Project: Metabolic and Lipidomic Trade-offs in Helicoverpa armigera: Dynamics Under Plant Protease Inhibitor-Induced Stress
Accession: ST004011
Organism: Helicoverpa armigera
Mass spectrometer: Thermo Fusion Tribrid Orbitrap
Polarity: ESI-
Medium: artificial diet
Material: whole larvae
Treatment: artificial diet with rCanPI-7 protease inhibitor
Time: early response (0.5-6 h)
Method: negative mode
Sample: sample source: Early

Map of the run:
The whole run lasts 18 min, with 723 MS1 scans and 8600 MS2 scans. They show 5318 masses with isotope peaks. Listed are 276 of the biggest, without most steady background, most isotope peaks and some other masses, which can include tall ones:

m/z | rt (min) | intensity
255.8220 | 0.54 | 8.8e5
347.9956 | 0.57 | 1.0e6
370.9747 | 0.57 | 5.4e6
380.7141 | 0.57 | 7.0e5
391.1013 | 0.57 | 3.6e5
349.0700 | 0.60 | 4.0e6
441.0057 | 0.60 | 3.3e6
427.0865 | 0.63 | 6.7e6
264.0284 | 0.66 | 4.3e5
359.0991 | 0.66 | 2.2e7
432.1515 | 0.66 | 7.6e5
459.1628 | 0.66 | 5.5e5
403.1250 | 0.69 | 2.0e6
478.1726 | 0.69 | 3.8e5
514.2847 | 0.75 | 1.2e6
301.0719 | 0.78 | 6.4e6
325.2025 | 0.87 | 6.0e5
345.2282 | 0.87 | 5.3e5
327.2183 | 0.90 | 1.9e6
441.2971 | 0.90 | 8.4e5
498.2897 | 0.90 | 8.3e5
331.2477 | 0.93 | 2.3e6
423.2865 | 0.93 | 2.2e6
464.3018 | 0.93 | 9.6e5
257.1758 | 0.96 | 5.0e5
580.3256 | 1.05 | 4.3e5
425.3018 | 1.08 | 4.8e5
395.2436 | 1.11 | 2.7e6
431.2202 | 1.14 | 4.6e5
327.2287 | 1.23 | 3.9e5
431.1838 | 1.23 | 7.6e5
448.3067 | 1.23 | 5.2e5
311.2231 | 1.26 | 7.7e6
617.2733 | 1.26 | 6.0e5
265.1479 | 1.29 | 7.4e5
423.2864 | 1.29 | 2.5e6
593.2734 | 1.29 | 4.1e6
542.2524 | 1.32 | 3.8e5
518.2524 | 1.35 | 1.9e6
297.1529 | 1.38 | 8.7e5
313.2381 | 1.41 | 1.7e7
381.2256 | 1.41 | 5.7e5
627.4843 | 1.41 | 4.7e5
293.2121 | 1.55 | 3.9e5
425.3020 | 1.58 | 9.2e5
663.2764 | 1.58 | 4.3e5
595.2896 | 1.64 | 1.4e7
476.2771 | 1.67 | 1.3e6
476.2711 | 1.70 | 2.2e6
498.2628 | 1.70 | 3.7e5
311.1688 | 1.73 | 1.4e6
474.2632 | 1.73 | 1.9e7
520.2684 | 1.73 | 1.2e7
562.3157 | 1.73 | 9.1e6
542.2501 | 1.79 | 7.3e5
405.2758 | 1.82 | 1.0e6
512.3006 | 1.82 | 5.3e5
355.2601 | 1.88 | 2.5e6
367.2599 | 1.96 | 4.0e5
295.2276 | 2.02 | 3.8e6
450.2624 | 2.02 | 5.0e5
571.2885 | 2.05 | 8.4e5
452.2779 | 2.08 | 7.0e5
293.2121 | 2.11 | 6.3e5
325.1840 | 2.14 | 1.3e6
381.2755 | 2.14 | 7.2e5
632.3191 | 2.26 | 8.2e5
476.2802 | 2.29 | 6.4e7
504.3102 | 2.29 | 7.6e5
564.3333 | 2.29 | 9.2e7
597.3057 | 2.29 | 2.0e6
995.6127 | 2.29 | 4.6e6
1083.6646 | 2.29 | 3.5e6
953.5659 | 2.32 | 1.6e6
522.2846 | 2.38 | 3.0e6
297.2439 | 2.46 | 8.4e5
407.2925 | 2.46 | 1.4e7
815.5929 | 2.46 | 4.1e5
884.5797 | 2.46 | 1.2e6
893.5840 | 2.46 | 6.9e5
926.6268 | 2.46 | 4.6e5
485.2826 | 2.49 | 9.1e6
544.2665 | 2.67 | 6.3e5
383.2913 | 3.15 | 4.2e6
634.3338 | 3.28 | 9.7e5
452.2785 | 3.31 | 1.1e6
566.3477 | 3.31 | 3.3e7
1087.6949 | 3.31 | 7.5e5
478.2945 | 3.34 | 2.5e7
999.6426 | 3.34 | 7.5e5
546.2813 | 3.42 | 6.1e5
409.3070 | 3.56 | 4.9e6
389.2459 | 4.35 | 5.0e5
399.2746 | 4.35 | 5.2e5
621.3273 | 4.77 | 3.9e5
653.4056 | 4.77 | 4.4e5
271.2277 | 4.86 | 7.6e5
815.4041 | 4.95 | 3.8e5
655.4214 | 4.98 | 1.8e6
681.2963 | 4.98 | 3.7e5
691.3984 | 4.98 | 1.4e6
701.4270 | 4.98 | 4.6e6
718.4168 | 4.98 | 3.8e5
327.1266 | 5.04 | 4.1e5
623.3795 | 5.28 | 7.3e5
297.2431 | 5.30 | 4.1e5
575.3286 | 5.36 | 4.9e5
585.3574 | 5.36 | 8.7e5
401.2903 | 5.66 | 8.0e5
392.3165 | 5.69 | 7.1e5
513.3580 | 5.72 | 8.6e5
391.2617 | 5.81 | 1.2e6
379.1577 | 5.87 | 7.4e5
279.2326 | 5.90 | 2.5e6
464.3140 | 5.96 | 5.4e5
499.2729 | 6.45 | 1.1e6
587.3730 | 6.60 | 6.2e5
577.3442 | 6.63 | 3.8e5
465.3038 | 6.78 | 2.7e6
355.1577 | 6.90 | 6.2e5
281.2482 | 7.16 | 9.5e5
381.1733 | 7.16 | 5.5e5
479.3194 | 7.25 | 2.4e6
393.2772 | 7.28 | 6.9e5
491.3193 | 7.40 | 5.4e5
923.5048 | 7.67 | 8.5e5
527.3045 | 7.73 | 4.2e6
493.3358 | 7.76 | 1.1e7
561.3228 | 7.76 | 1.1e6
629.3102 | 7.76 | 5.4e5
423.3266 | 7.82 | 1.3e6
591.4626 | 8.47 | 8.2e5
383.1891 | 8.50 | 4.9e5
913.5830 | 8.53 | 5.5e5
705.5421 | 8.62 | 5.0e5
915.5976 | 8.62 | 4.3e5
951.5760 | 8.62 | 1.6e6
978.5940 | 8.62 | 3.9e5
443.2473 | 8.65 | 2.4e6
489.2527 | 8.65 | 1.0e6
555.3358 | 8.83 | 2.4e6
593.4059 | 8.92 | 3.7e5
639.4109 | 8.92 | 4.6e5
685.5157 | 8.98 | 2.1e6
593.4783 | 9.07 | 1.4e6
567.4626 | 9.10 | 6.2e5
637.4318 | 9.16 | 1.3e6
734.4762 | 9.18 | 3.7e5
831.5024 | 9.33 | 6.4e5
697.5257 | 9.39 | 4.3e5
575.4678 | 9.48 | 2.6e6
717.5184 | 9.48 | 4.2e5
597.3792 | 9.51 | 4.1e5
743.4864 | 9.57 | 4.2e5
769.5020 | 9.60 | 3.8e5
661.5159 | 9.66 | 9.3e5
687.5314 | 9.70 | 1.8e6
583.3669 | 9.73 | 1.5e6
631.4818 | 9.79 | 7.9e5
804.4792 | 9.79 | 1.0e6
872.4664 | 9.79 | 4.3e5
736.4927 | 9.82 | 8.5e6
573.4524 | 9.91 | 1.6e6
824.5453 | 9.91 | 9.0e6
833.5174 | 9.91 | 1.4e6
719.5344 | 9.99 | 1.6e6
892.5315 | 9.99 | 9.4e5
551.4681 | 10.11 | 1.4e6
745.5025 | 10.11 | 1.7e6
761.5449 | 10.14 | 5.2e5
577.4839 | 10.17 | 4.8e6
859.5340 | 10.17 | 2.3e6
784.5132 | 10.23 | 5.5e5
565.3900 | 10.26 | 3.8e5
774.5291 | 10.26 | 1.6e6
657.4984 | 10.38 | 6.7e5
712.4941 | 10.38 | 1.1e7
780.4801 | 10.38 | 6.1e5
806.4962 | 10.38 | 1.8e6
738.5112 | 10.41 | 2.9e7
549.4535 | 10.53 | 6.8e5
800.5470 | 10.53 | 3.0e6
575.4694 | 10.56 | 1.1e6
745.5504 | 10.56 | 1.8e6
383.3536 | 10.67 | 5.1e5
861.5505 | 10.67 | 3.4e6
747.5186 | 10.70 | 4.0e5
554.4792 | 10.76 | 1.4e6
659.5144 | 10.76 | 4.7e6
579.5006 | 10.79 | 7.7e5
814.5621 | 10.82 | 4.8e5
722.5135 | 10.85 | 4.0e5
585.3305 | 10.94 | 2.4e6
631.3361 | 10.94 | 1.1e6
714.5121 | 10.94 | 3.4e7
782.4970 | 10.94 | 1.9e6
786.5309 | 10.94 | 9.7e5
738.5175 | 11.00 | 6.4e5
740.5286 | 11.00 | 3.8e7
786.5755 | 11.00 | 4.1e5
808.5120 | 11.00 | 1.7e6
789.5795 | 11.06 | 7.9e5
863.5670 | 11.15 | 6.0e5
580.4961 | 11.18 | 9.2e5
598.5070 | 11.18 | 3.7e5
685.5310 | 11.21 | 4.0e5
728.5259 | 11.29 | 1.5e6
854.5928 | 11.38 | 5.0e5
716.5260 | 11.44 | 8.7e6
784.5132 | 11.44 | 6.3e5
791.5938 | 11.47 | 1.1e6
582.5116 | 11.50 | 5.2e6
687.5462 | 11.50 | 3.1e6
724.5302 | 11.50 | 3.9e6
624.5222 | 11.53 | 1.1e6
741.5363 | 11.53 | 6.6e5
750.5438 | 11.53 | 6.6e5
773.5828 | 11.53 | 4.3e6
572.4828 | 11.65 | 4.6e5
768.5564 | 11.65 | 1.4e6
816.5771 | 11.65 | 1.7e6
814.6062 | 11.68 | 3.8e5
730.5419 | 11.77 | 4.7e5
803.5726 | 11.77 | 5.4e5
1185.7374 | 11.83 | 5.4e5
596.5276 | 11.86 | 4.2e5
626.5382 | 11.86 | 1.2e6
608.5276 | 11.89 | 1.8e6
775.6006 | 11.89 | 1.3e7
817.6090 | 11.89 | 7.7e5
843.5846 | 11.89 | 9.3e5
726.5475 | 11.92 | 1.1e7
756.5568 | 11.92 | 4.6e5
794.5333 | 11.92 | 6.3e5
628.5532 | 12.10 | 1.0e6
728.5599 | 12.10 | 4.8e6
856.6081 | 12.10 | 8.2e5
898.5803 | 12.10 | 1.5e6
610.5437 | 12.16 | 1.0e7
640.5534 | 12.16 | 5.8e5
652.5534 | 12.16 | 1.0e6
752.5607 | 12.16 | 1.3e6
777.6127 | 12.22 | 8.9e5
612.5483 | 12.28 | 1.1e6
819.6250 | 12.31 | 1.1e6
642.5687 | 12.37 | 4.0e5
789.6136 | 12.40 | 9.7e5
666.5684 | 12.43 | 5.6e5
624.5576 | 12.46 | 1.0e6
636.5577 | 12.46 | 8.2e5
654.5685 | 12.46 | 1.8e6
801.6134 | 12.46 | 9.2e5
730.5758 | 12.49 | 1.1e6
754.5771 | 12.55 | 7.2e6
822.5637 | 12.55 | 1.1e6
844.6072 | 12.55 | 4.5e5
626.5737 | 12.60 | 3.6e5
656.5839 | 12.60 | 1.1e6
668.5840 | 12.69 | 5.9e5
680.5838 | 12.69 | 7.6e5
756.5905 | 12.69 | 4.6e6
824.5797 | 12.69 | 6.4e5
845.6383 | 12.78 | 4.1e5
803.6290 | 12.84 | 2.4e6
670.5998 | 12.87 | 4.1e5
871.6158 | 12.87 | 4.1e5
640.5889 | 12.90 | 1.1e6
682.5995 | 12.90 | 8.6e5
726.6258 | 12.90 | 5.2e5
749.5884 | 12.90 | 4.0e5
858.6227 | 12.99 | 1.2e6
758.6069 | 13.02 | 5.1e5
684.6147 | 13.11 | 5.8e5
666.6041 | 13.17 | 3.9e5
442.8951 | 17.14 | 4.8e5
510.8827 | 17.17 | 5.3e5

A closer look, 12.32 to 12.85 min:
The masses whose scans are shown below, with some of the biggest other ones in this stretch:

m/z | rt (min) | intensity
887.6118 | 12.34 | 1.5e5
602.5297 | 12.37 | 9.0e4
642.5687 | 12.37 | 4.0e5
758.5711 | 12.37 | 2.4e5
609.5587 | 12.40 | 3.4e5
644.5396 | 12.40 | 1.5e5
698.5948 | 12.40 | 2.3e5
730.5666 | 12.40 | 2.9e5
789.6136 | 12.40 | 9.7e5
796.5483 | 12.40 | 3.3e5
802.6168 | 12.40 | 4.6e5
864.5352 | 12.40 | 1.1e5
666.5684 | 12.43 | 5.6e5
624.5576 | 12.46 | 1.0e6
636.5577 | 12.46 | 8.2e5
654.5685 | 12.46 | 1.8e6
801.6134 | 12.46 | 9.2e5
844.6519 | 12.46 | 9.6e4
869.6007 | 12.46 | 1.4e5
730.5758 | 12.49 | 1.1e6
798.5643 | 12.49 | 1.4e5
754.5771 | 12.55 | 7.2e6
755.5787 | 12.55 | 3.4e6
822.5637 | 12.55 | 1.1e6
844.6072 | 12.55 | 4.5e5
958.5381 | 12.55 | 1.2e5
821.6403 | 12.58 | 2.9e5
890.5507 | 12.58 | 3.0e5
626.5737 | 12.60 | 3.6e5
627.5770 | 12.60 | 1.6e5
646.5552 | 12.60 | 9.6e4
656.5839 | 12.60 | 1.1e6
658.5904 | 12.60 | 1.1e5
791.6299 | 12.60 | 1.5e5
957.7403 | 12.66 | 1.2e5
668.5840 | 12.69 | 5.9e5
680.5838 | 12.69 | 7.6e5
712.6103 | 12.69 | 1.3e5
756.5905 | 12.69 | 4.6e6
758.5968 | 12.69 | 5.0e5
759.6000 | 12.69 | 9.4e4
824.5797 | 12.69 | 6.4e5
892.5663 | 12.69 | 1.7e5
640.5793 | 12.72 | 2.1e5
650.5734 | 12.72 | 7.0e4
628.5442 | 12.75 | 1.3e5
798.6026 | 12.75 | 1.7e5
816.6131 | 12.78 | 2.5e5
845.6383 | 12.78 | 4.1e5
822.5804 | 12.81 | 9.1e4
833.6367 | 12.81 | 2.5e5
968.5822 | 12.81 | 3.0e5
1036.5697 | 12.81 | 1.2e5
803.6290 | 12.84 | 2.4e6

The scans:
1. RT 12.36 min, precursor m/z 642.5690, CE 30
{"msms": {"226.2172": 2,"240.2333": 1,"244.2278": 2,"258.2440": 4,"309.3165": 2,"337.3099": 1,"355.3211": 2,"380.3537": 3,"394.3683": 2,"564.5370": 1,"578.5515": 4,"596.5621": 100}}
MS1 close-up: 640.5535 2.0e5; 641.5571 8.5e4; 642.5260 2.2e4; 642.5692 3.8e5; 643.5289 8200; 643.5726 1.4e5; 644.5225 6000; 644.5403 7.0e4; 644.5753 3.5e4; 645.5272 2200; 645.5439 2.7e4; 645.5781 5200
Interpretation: Fragment formulas: 596.5621 C37H74NO4-, 258.2440 C15H32NO2-. The ion is C38H76NO6-. Class: Sphingolipids.

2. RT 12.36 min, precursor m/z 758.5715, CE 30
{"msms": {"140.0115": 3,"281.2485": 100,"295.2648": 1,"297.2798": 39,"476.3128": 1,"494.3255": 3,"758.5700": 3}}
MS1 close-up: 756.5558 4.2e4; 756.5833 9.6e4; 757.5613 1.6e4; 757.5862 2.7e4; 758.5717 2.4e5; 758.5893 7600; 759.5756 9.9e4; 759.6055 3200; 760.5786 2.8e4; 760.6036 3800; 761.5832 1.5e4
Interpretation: PE 18:1_19:0, C42H82NO8P, [M-H]-; phosphatidylethanolamine by its class-specific fragments.

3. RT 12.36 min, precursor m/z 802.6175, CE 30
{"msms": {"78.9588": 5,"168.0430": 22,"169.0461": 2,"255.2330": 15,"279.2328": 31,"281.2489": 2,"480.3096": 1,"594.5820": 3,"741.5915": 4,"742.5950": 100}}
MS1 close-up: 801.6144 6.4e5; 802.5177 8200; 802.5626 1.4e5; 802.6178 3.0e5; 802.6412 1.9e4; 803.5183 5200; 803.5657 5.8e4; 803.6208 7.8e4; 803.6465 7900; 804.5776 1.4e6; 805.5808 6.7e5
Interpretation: Precursor loses C2H4O2 to 742.5950. Lipid SM 38:2;O2 (C43H85N2O6P, [M+HCOO]-); chains and positions are not fixed. The selected precursor is its M+1 isotope peak.

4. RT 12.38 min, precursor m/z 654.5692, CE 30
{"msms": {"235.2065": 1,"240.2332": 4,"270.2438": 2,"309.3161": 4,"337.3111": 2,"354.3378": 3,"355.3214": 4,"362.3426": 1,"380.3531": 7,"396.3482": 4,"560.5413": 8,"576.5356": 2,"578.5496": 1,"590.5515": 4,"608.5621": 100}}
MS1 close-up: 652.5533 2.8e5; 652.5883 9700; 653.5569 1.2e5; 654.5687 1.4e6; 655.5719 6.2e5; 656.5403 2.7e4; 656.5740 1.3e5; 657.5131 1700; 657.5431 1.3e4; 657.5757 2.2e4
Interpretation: The ion is C39H76NO6-.

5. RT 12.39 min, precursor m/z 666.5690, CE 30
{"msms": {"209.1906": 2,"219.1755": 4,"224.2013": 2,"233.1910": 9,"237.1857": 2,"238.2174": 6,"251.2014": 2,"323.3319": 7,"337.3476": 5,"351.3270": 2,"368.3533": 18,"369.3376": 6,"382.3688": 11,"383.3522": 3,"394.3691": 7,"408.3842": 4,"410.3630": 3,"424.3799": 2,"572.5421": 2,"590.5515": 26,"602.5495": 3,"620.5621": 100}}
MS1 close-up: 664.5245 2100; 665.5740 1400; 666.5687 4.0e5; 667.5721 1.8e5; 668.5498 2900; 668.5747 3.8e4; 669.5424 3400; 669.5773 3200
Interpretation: Peaks explained: 620.5621 C39H74NO4-, 590.5515 C38H72NO3-. The ion is C40H76NO6-. Class: Fatty Acyls.

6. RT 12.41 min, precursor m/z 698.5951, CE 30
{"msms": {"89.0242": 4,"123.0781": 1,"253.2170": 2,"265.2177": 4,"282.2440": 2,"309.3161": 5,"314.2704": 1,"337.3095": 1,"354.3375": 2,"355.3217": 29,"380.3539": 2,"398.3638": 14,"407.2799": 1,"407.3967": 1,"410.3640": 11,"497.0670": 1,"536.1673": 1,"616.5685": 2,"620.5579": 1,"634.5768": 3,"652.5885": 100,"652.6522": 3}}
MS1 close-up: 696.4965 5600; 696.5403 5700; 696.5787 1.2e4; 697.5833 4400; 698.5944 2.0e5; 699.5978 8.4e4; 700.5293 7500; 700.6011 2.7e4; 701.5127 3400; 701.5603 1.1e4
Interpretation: The ion is C41H80NO7-. Class: Sphingolipids.

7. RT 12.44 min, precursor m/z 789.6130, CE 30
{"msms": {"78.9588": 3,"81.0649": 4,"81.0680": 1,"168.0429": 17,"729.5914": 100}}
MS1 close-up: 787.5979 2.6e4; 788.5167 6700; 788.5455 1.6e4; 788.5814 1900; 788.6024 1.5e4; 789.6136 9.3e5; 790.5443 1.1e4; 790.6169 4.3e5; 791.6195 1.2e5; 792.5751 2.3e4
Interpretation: sphingomyelin; SM 37:1;O2; C42H85N2O6P; [M+HCOO]-. Only the total of carbons and double bonds is known.

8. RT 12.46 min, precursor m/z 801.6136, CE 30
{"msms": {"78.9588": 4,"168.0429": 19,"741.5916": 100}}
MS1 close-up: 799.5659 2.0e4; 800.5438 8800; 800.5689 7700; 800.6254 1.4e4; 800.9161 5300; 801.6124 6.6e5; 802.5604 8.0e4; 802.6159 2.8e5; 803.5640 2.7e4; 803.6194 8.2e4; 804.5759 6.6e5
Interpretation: Assigned product ions: 741.5916 C42H82N2O6P-, 168.0429 C4H11NO4P-. C44H86N2O8P-; most likely C43H85N2O6P as [M+HCOO]-. No structure assigned. Class: Sphingolipids.

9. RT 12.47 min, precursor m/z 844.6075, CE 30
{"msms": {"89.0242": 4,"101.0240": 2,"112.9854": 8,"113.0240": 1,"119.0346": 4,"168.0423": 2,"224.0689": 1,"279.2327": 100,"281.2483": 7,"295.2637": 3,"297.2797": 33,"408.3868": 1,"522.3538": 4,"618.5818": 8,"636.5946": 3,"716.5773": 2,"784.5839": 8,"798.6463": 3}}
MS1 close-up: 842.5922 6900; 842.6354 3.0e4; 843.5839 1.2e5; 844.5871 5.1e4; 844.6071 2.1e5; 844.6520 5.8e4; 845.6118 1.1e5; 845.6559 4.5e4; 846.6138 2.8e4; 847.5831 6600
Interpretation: Peaks explained: 784.5839 C44H83NO8P-, 618.5818 C40H76NO3-, 297.2797 C19H37O2-, 281.2483 C18H33O2-, 279.2327 C18H31O2-. Level 3: PC 18:2_19:0 | C45H86NO8P | [M+HCOO]-. Chain lengths come from the fragments; sn-positions and double-bond positions are open.

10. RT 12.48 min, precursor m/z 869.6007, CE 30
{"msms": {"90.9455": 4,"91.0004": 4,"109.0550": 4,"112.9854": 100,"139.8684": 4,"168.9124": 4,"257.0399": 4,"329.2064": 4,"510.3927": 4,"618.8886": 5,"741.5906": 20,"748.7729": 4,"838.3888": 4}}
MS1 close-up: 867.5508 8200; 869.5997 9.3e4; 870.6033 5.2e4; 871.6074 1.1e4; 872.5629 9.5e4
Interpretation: Elutes with scan 8, and together they fit one molecule, C43H85N2O6P, as [M+HCOO]- there and [M+HCOO+HCOONa]- here. The ion is then C45H87N2NaO10P-.

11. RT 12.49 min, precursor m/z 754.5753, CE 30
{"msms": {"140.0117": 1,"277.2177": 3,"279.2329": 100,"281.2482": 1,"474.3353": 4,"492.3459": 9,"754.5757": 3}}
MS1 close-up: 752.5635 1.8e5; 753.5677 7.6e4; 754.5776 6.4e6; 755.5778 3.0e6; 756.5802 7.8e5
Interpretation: Fragment formulas: 492.3459 C25H51NO6P-, 279.2329 C18H31O2-. The ion is C43H81NO7P-. Class: Glycerophospholipids.

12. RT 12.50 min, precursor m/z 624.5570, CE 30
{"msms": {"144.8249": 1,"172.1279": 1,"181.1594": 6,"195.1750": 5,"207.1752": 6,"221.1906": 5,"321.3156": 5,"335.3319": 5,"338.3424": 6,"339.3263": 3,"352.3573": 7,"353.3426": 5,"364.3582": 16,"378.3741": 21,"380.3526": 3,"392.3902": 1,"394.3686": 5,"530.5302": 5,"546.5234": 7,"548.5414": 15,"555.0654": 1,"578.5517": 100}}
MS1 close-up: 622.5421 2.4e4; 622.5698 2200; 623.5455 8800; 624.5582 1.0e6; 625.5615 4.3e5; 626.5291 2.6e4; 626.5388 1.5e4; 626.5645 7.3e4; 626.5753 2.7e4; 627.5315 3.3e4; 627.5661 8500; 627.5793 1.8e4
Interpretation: The ion is C38H74NO5-. Class: Sphingolipids.

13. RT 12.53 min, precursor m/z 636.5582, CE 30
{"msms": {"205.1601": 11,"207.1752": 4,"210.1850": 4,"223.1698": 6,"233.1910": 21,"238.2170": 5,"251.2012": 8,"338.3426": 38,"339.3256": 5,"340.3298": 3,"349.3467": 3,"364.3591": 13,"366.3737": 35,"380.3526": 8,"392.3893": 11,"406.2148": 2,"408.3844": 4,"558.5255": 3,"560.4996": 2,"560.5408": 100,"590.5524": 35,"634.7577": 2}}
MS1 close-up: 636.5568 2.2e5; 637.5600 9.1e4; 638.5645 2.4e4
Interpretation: The ion is C39H74NO5-. Class: Fatty Acyls.

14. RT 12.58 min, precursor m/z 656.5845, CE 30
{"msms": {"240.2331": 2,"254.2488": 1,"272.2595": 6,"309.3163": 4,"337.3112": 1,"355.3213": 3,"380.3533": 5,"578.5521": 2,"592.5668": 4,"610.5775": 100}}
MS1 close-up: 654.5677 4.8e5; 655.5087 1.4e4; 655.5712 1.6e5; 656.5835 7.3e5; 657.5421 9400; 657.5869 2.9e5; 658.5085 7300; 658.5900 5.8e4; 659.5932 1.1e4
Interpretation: The ion is C39H78NO6-. Class: Sphingolipids.

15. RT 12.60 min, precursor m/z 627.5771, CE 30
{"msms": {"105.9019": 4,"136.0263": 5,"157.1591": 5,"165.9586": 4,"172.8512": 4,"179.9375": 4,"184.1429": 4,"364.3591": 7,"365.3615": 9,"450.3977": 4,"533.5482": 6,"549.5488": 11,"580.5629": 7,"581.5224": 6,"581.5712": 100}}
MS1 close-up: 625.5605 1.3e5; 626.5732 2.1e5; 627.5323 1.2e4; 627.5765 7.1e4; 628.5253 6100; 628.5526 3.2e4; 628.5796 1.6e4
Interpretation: Reads as inorganic or metal-containing ion.

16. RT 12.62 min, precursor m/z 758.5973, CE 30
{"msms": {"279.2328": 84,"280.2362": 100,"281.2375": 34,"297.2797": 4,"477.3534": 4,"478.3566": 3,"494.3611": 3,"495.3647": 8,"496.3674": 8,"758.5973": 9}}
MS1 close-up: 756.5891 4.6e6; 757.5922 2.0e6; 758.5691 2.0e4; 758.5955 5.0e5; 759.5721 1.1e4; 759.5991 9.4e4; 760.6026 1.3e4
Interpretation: Best ion formula, uncertain: C43H83NO7P-. The selected precursor is its M+2 isotope peak.

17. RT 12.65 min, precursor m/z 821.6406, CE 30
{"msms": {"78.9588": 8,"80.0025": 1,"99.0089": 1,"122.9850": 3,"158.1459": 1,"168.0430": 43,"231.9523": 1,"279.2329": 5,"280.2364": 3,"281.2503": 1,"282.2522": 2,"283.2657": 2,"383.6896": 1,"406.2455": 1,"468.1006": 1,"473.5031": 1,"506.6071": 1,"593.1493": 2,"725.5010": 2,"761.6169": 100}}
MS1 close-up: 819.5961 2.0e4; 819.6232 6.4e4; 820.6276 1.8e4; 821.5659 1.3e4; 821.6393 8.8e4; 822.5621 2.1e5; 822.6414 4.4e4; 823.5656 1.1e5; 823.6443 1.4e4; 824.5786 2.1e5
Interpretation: Precursor loses C2H4O2 to 761.6169. Probably SM 38:0;O3, C43H89N2O7P, as [M+HCOO]-.

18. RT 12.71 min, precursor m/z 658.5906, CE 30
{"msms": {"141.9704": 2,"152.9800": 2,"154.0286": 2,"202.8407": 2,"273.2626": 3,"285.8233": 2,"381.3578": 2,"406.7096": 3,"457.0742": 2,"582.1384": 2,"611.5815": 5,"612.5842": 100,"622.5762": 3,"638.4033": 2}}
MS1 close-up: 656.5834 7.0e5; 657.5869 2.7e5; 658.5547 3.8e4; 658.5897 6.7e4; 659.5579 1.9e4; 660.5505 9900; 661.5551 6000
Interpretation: Precursor loses CH2O2 to 612.5842. The ion is C39H78NO6-. The selected precursor is its M+2 isotope peak.

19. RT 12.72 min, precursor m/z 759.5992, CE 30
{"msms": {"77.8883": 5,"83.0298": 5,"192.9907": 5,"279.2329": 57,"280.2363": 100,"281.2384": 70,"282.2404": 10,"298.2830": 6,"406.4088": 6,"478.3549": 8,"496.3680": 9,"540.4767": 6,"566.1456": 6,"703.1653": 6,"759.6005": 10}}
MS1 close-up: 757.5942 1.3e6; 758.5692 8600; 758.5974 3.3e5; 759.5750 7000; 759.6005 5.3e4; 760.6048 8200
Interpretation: Best ion formula, uncertain: C42H84N2O7P-. Another ion of the same compound would help confirm this.

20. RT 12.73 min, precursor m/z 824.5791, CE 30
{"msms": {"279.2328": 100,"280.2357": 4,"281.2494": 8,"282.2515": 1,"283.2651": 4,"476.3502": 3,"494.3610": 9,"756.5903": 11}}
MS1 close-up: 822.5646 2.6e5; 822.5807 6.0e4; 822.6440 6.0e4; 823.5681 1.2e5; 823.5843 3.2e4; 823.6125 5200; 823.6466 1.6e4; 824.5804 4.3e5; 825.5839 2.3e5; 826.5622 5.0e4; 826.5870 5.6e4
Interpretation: Probably PE O-38:2, C43H84NO7P, as [M-H+HCOONa]-. Another ion of the same compound would help confirm this.

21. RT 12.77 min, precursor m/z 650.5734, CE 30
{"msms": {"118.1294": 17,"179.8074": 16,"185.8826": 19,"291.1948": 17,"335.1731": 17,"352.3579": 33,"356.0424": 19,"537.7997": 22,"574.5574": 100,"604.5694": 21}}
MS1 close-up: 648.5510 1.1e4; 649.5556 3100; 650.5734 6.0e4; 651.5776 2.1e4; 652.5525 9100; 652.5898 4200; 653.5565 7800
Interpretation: Precursor loses CH2O2 to 604.5694. Assigned ions: 604.5694 C39H74NO3-, 574.5574 C38H72NO2-, 352.3579 C23H46NO-. Best ion formula, uncertain: C40H76NO5-.

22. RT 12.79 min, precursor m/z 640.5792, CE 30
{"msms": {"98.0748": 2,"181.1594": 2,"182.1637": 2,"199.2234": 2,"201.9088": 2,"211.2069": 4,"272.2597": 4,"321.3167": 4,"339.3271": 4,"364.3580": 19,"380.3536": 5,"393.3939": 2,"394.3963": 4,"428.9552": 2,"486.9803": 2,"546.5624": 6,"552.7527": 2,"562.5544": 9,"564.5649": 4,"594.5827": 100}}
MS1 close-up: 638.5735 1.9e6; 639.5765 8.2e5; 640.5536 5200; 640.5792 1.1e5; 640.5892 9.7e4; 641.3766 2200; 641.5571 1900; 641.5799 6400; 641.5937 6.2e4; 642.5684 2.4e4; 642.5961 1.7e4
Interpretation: Reads as inorganic or metal-containing ion. A better scan would help confirm this.

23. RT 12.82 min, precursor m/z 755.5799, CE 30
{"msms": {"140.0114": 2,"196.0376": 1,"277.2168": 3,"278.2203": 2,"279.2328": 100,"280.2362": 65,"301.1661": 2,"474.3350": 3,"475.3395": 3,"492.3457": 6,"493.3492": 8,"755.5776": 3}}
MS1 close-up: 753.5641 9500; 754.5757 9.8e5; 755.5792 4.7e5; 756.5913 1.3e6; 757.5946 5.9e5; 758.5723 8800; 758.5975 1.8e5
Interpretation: Probably PE O-38:3, C43H82NO7P, as [M-H]-. The selected precursor is its M+1 isotope peak.

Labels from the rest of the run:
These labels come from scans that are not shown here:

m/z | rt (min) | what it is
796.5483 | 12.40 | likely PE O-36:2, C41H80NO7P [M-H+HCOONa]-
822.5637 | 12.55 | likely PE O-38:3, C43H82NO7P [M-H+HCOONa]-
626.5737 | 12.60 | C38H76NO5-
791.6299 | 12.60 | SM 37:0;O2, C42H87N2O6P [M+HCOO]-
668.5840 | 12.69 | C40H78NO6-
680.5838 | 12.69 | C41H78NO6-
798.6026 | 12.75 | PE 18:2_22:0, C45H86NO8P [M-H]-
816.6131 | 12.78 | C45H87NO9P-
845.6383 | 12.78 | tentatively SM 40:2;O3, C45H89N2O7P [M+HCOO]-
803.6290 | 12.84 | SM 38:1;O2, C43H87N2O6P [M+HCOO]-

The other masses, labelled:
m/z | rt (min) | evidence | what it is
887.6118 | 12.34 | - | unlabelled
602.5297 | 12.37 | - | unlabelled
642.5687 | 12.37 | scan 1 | C38H76NO6-
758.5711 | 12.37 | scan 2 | PE 18:1_19:0, C42H82NO8P [M-H]-
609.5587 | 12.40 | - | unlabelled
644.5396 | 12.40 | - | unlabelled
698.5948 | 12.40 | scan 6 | C41H80NO7-
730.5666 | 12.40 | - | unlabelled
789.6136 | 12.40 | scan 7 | SM 37:1;O2, C42H85N2O6P [M+HCOO]-
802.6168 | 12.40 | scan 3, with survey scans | probably an isotope peak of 801.6134
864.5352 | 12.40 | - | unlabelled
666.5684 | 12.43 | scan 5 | C40H76NO6-
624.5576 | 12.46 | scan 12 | C38H74NO5-
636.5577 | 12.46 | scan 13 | C39H74NO5-
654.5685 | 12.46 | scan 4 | C39H76NO6-
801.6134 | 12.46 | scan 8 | probably C43H85N2O6P [M+HCOO]-
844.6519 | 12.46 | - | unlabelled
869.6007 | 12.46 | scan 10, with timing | probably [M+HCOO+HCOONa]- of the molecule that gives 801.6134 (C43H85N2O6P)
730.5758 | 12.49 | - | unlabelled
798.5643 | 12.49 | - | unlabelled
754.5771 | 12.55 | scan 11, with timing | probably [M-H]- of the molecule that gives 822.5637 (likely PE O-38:3)
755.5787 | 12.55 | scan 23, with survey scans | probably an isotope peak of 754.5771
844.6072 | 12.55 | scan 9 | PC 18:2_19:0, C45H86NO8P [M+HCOO]-
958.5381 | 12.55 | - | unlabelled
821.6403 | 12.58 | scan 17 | likely SM 38:0;O3, C43H89N2O7P [M+HCOO]-
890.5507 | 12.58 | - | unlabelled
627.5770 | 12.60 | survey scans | probably an isotope peak of 626.5737
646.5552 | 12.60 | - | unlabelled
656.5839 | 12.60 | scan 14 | C39H78NO6-
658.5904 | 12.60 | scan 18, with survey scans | probably an isotope peak of 656.5839
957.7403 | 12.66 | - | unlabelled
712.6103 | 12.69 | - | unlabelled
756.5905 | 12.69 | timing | probably [M-H]- of the molecule that gives 824.5797 (likely PE O-38:2)
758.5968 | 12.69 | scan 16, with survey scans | probably an isotope peak of 756.5905
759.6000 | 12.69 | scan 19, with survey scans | probably an isotope peak of 756.5905, and not the ion that its scan alone suggests
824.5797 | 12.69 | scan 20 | likely PE O-38:2, C43H84NO7P [M-H+HCOONa]-
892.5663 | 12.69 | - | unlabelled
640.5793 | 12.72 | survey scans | probably an isotope peak of 638.5734
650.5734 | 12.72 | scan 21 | tentatively C40H76NO5-
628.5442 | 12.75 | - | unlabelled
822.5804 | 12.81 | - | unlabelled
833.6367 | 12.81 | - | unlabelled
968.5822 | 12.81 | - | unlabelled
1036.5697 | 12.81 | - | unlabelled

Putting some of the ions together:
- At 12.46 min, 2 masses probably come from one molecule, C43H85N2O6P: 801.6134 [M+HCOO]- and 869.6007 [M+HCOO+HCOONa]-.
- At 12.55 min, 2 masses probably come from one molecule, likely PE O-38:3 (C43H82NO7P): 822.5637 [M-H+HCOONa]- and 754.5771 [M-H]-.
- At 12.69 min, 2 masses probably come from one molecule, likely PE O-38:2 (C43H84NO7P): 824.5797 [M-H+HCOONa]- and 756.5905 [M-H]-.